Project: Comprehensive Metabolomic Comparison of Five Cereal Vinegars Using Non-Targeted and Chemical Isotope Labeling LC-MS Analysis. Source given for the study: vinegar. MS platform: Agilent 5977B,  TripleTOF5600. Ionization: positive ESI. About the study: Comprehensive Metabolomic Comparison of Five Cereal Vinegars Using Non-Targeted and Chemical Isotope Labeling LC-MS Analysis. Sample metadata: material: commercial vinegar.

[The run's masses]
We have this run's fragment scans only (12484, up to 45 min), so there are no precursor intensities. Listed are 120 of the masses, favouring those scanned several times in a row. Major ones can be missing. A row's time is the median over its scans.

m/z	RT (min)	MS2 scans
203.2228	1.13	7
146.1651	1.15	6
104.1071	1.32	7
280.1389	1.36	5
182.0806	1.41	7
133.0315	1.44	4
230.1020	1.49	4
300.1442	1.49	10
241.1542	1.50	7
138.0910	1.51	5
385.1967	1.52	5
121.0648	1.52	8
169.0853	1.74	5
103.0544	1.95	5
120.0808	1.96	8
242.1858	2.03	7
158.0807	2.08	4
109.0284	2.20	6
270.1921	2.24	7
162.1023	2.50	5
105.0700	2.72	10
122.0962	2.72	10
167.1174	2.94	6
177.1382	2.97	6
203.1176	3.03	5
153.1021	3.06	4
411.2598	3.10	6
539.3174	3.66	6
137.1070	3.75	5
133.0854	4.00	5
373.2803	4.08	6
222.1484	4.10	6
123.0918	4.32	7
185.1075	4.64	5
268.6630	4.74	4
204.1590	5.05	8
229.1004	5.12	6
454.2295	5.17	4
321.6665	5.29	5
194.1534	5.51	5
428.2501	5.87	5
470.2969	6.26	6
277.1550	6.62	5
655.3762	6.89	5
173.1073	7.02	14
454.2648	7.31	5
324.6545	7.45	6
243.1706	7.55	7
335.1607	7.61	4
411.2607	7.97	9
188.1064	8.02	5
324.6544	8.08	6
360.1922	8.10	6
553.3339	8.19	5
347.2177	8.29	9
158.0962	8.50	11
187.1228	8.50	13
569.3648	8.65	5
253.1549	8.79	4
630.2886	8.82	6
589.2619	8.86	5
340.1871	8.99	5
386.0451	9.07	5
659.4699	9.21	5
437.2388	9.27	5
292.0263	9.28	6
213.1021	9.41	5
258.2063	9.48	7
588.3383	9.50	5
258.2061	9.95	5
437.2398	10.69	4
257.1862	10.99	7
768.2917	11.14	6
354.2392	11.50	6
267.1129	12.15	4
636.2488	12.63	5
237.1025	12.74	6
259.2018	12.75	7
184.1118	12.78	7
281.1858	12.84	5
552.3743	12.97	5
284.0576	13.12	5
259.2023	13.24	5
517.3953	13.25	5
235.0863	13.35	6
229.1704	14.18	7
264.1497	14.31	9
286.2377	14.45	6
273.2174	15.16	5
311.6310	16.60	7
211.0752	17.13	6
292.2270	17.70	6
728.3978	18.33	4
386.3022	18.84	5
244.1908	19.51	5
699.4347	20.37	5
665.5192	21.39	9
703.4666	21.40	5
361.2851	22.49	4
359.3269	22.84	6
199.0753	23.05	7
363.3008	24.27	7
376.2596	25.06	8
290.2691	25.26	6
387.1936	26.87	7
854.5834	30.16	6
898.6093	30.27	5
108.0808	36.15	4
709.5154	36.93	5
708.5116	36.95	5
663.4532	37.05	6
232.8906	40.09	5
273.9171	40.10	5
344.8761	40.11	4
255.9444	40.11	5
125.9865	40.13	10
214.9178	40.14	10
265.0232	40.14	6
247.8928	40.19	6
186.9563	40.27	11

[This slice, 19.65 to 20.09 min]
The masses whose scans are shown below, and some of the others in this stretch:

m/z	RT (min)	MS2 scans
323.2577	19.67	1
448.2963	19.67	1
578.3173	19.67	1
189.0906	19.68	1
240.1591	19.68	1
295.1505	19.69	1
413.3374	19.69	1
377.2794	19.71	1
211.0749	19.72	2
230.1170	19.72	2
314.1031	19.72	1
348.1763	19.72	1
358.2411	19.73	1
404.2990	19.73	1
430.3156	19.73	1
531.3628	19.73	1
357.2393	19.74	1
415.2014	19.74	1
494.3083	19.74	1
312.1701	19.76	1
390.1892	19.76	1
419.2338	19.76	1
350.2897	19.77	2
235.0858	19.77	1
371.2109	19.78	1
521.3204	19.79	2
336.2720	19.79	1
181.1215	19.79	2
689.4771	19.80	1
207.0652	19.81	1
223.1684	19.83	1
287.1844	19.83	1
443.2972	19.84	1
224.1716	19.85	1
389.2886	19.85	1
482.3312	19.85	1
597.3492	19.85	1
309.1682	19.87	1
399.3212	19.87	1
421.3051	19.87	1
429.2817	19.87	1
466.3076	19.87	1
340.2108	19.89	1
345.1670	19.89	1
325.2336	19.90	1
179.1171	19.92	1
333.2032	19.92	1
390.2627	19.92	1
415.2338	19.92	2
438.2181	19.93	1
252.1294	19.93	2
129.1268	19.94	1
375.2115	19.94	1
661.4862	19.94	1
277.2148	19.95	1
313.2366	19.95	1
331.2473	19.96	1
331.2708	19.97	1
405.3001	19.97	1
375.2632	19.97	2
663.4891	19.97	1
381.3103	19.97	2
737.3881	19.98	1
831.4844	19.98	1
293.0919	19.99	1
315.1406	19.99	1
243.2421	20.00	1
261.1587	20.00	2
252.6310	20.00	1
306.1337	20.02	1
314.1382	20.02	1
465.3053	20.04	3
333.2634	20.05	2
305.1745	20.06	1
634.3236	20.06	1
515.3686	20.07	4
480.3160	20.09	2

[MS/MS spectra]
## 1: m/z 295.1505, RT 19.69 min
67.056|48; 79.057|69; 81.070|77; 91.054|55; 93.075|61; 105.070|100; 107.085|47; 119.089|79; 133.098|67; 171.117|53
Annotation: Precursor loses C6H10O5 to 133.098. Low-mass fragments fit 171.117 C13H15+, 107.085 C8H11+, 105.070 C8H9+, 91.054 C7H7+, 81.070 C6H9+. Often a marker: 91.054 (benzyl or tropylium); isomers are possible.

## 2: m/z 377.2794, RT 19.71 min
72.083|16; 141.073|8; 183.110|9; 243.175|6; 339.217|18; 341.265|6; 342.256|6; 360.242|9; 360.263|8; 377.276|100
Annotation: Not annotated.

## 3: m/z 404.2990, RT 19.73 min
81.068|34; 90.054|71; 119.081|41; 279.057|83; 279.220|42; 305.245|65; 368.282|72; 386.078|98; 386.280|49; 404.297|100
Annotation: Low-mass fragments fit 119.081 C4H11N2O2+, 90.054 C3H8NO2+.

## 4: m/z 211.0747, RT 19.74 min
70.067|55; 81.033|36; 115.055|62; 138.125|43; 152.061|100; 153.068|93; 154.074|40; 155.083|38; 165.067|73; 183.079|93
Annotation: The ion is C14H11O2+. This scan alone may not settle the call.

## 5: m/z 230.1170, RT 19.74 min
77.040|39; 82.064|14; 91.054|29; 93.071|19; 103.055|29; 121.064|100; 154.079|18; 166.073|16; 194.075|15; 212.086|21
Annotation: Likely formula C14H15NO2 ([M+H]+, ion C14H16NO2+).
Annotated peaks: m/z 121.064 C8H9O+ (loss of C6H7NO) | m/z 103.055 C8H7+ (loss of C6H9NO2) | m/z 93.071 C7H9+ (loss of C7H7NO2) | m/z 91.054 C7H7+ (loss of C7H9NO2) | m/z 82.064 C5H8N+ (loss of C9H8O2) | m/z 77.040 C6H5+ (loss of C8H11NO2)

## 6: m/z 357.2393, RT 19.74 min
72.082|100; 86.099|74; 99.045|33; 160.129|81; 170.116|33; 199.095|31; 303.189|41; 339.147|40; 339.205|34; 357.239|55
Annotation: No annotation.

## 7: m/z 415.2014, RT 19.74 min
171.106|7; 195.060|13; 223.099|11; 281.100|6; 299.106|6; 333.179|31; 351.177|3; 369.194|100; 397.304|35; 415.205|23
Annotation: Tentatively CCc1c(C)cc(C(=O)NC2(C(=O)O)CCCCC2)c(=O)n1Cc1ccc(F)cc1 (C23H27FN2O4, [M+H]+).
Annotated peaks: m/z 415.205 C23H28FN2O4+ precursor | m/z 369.194 C22H27NO4+• | m/z 333.179 C18H25N2O4+ (loss of C5H3F) | m/z 299.106 C18H16FO3+ (loss of C5H12N2O) | m/z 195.060 C14H8F+
Chance of each structure for C23H27FN2O4 [M+H]+: CCc1c(C)cc(C(=O)NC2(C(=O)O)CCCCC2)c(=O)n1Cc1ccc(F)cc1 0.67 | not listed 0.33

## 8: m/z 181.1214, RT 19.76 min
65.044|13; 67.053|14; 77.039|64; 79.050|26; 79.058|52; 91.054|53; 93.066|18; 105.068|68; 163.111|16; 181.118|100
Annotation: Precursor loses H2O to 163.111. Low-mass fragments fit 91.054 C7H7+, 77.039 C6H5+. Often a marker: 91.054 (benzyl or tropylium); isomers are possible.

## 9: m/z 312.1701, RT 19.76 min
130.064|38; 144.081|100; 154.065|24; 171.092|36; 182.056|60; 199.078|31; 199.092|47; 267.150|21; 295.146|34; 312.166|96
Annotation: Precursor loses CH3NO to 267.150. Low-mass fragments fit 144.081 C10H10N+.

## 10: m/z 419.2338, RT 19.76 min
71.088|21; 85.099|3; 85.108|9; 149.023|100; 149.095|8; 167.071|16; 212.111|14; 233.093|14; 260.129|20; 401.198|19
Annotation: Ranked ion formulas (unconfirmed): C26H31N2O3+ 0.16.

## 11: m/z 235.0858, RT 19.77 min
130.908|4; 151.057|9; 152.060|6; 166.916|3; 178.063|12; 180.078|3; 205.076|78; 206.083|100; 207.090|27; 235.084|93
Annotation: Precursor loses CO to 207.090, CH2O to 205.076. Ranked ion formulas (unconfirmed): C15H11N2O+ 0.79. Top candidate: [M+H]+ of C15H10N2O. Under C15H11N2O+: assigned product ions: 207.090 C14H11N2+, 205.076 C14H9N2+.

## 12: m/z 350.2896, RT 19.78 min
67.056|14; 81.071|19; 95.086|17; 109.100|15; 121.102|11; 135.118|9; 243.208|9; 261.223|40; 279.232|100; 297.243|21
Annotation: Likely formula C18H36O5 ([M+NH4]+, ion C18H40NO5+). Class: Fatty Acyls.
Annotated peaks: m/z 297.243 C18H33O3+ (loss of 2 H2O + NH3) | m/z 279.232 C18H31O2+ | m/z 261.223 C18H29O+ | m/z 135.118 C10H15+ | m/z 121.102 C9H13+ | m/z 109.100 C8H13+ | m/z 95.086 C7H11+ | m/z 81.071 C6H9+
Chance of each structure for C18H36O5 [M+NH4]+: Isophloionolic acid, O=C(O)CCCCCCCC(O)C(O)CCCCCCCCO 0.19 | not listed 0.81

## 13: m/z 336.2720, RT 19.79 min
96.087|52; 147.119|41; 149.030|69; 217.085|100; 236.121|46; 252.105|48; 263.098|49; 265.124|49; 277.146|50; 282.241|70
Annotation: Precursor loses 3 H2O to 282.241.

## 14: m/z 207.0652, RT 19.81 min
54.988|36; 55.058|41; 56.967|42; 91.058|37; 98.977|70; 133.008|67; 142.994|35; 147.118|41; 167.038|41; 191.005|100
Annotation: Ion formula probably C11H11O4+. This spectrum alone may not be enough to confirm it. Some main peaks are unassigned, so the spectrum may be mixed.

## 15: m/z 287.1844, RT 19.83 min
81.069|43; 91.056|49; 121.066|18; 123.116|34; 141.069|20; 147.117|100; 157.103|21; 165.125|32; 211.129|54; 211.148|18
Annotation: Likely formula C15H26O5 ([M+H]+, ion C15H27O5+).

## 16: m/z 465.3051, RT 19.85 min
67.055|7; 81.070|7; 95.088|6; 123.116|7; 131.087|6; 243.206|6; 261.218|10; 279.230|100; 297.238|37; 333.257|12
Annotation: Ion formula probably C23H45O9+. This scan alone may not settle the call. Some main peaks are unassigned, so the spectrum may be mixed.

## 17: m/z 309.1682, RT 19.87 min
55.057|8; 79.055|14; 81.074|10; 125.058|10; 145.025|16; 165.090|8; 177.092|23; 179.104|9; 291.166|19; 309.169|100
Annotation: Comes out with scan 15, and the two masses fit one molecule, C15H26O5, as [M+H]+ there and [M+Na]+ here. So this ion is probably C15H26NaO5+.
Annotated peaks: m/z 309.169 C15H26NaO5+ precursor | m/z 179.104 C9H16NaO2+ (loss of C6H10O3) | m/z 125.058 C5H10NaO2+ (loss of C10H16O3) | m/z 79.055 C6H7+

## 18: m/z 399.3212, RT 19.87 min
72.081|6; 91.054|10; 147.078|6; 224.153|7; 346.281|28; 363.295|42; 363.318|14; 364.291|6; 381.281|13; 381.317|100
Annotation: Low-mass fragments fit 91.054 C7H7+, 72.081 C4H10N+.

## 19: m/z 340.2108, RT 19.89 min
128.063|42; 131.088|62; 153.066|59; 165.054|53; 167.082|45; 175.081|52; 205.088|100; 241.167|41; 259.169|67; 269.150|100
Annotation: Ion formula probably C18H30NO5+. Some main peaks are unassigned, so the spectrum may be mixed.

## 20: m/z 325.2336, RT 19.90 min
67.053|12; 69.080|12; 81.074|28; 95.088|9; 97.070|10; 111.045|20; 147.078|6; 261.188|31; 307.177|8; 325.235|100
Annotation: Low-mass fragments fit 111.045 C6H7O2+.

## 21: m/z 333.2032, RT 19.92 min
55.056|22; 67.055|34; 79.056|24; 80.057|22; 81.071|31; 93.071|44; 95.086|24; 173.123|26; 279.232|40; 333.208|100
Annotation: Ion formula probably C20H29O4+. This spectrum alone may not be enough to confirm it.

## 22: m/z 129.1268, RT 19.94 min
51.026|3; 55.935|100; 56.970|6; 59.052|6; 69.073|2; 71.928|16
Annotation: Likely formula C8H16O ([M+H]+, ion C8H17O+). Some main peaks are unassigned, so the spectrum may be mixed.

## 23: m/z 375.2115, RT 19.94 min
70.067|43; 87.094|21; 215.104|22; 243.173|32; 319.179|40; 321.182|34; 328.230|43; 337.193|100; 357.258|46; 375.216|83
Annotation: Precursor loses 3 H2O to 321.182.

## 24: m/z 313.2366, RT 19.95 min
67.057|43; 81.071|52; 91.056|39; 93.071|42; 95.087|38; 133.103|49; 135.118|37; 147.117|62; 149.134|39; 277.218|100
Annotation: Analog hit: FA 18:2;O3 | [M+H-H2O]+ | delta +2.0157 | +H2. Ion formula C18H33O4+. Probably two more hydrogens (a reduced form); the site is not known. Treat the relationship as a lead only.
Annotated peaks: m/z 277.218 C18H29O2+ (loss of 2 H2O) | m/z 149.134 C11H17+ (loss of C7H16O4) | m/z 147.117 C11H15+ | m/z 135.118 C10H15+ (loss of C8H18O4) | m/z 95.087 C7H11+ | m/z 93.071 C7H9+ | m/z 81.071 C6H9+

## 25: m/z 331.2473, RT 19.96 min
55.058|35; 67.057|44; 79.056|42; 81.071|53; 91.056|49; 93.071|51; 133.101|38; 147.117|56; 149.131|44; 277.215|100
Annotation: Likely formula C18H34O5 ([M+H]+, ion C18H35O5+). Class: Fatty Acyls.
Annotated peaks: m/z 277.215 C18H29O2+ (loss of 3 H2O) | m/z 147.117 C11H15+ | m/z 133.101 C10H13+ | m/z 93.071 C7H9+

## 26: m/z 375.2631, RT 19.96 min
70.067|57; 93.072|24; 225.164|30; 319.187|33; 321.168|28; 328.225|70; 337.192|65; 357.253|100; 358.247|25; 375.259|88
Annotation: Precursor loses H2O to 357.253.

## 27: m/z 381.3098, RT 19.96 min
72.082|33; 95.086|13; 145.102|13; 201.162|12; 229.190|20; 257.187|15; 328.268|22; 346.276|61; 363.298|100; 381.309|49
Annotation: Ion formula probably C22H41N2O3+. This scan alone may not settle the call.

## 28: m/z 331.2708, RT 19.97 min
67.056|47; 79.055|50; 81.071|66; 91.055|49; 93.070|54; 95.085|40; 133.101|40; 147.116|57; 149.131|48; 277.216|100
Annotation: Low-mass fragments fit 95.085 C7H11+, 93.070 C7H9+, 91.055 C7H7+, 81.071 C6H9+, 79.055 C6H7+. Often a marker: 91.055 (benzyl or tropylium); isomers are possible.

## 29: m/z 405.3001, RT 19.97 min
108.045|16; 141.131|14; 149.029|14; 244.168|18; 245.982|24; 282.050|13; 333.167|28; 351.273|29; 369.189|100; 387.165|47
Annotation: Low-mass fragments fit 108.045 C6H6NO+.

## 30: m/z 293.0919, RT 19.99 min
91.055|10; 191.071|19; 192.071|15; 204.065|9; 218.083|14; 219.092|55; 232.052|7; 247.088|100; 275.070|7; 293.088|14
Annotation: Best formula C17H12N2O3 as [M+H]+; not identified further.
Annotated peaks: m/z 247.088 C16H11N2O+ (loss of CH2O2) | m/z 219.092 C15H11N2+ (loss of C2H2O3) | m/z 218.083 C15H10N2+• | m/z 204.065 C11H10NO3+ (loss of C6H3N) | m/z 91.055 C7H7+

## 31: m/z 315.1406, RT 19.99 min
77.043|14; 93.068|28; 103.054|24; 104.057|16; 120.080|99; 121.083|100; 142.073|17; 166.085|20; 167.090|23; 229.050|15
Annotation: Low-mass fragments fit 103.054 C8H7+.

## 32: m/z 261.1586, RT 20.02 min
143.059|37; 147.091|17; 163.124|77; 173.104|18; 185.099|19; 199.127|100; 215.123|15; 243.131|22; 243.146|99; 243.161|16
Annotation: Ion formula probably C15H21N2O2+.

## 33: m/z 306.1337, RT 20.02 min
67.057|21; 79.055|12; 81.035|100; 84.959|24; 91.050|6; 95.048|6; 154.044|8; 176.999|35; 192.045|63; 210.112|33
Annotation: Ion formula probably C16H20NO5+. Some main peaks are unassigned, so the spectrum may be mixed.

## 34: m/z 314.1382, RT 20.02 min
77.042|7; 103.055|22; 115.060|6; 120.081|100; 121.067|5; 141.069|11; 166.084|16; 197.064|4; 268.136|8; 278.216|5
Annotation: Likely formula C18H19NO4 ([M+H]+, ion C18H20NO4+). Class: Carboxylic acids and derivatives. This scan alone may not settle the call.
Annotated peaks: m/z 141.069 C11H9+ (loss of C7H11NO4) | m/z 120.081 C8H10N+ (loss of C10H10O4) | m/z 103.055 C8H7+
Chance of each structure for C18H19NO4 [M+H]+: O=C(NC(Cc1ccccc1)C(=O)O)C(O)Cc1ccccc1 (in silico) 0.11 | O=C(CCc1ccc(O)cc1)NC(Cc1ccccc1)C(=O)O 0.05 | 2-[[2-(4-methoxyphenyl)acetyl]amino]-3-phenylpropanoic acid, COc1ccc(CC(=O)NC(Cc2ccccc2)C(=O)O)cc1 0.03 | not listed 0.81

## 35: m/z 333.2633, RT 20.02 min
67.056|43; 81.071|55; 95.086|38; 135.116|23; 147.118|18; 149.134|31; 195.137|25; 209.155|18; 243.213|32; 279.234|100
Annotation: Likely formula C18H36O5 ([M+H]+, ion C18H37O5+). Class: Fatty Acyls.
Annotated peaks: m/z 279.234 C18H31O2+ (loss of 3 H2O) | m/z 243.213 C18H27+ | m/z 147.118 C11H15+ | m/z 135.116 C10H15+ | m/z 95.086 C7H11+ | m/z 81.071 C6H9+
Chance of each structure for C18H36O5 [M+H]+: CCCCCC(O)C(O)CC(O)CCCCCCCCC(=O)O (in silico) 0.05 | 9,10,13-trihydroxystearic acid, CCCCCC(O)CCC(O)C(O)CCCCCCCC(=O)O 0.04 | 9,12,13-trihydroxyoctadecanoic acid, CCCCCC(O)C(O)CCC(O)CCCCCCCC(=O)O (in silico) 0.03 | not listed 0.88

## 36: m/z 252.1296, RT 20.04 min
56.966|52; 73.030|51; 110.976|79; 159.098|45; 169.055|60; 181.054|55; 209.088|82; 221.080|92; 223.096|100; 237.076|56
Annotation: Unassigned.

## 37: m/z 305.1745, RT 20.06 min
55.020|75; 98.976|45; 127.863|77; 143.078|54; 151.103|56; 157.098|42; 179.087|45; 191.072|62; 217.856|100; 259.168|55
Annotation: Ion formula probably C18H25O4+. Some main peaks are unassigned, so the spectrum may be mixed.

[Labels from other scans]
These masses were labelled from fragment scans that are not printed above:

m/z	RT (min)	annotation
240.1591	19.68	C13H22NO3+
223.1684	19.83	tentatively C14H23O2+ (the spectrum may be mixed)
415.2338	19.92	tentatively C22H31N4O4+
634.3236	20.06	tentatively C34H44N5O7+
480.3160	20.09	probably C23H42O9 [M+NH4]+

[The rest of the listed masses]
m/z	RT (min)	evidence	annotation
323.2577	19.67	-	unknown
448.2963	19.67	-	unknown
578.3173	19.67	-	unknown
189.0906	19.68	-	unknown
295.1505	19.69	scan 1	unknown
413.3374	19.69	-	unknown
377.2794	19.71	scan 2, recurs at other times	unknown (perhaps background, or a peak's tail)
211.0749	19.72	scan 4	probably C14H11O2+
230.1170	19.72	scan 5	probably C14H15NO2 [M+H]+
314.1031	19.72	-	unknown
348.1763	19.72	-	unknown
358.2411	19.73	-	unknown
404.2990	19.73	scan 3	unknown
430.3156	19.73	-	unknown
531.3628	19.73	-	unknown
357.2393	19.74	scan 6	unknown
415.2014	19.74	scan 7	tentatively CCc1c(C)cc(C(=O)NC2(C(=O)O)CCCCC2)c(=O)n1Cc1ccc(F)cc1, C23H27FN2O4 [M+H]+
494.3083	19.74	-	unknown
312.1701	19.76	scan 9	unknown
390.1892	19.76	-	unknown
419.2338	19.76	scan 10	unknown
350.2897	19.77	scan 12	probably C18H36O5 [M+NH4]+
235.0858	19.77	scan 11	unknown
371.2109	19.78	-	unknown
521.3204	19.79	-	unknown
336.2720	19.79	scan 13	unknown
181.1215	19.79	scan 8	unknown
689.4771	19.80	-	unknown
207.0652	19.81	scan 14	tentatively C11H11O4+ (the spectrum may be mixed)
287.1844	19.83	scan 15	probably C15H26O5 [M+H]+
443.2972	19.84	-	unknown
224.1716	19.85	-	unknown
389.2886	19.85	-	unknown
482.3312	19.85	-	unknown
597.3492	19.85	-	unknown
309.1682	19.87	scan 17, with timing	probably [M+Na]+ of the molecule that gives 287.1844 (C15H26O5)
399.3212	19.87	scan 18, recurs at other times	unknown (perhaps background, or a peak's tail)
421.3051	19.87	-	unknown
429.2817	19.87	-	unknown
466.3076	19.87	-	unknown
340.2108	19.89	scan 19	tentatively C18H30NO5+ (the spectrum may be mixed)
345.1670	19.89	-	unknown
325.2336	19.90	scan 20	unknown
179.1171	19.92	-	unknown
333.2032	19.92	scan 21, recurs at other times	tentatively C20H29O4+ (perhaps background, or a peak's tail)
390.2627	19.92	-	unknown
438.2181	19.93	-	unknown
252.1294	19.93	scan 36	unknown
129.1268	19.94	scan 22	probably C8H16O [M+H]+ (the spectrum may be mixed)
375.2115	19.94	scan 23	unknown
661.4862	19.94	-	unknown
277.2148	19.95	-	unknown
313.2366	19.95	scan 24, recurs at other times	C18H33O4+ (perhaps background, or a peak's tail)
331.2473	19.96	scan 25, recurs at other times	probably C18H34O5 [M+H]+ (perhaps background, or a peak's tail)
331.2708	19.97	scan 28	unknown
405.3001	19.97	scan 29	unknown
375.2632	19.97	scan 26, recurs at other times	unknown (perhaps background, or a peak's tail)
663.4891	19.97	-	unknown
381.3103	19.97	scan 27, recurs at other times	tentatively C22H41N2O3+ (perhaps background, or a peak's tail)
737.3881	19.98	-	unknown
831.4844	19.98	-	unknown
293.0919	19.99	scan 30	probably C17H12N2O3 [M+H]+
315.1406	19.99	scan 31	unknown
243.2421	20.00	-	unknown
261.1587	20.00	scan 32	tentatively C15H21N2O2+
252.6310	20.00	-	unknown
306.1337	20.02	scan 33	tentatively C16H20NO5+ (the spectrum may be mixed)
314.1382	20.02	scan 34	probably C18H19NO4 [M+H]+
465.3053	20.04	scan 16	tentatively C23H45O9+ (the spectrum may be mixed)
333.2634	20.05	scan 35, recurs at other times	probably C18H36O5 [M+H]+ (perhaps background, or a peak's tail)
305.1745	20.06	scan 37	tentatively C18H25O4+ (the spectrum may be mixed)
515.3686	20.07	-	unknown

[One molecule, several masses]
- At 19.83 min, 2 masses probably come from one molecule, C15H26O5: 287.1844 [M+H]+ and 309.1682 [M+Na]+.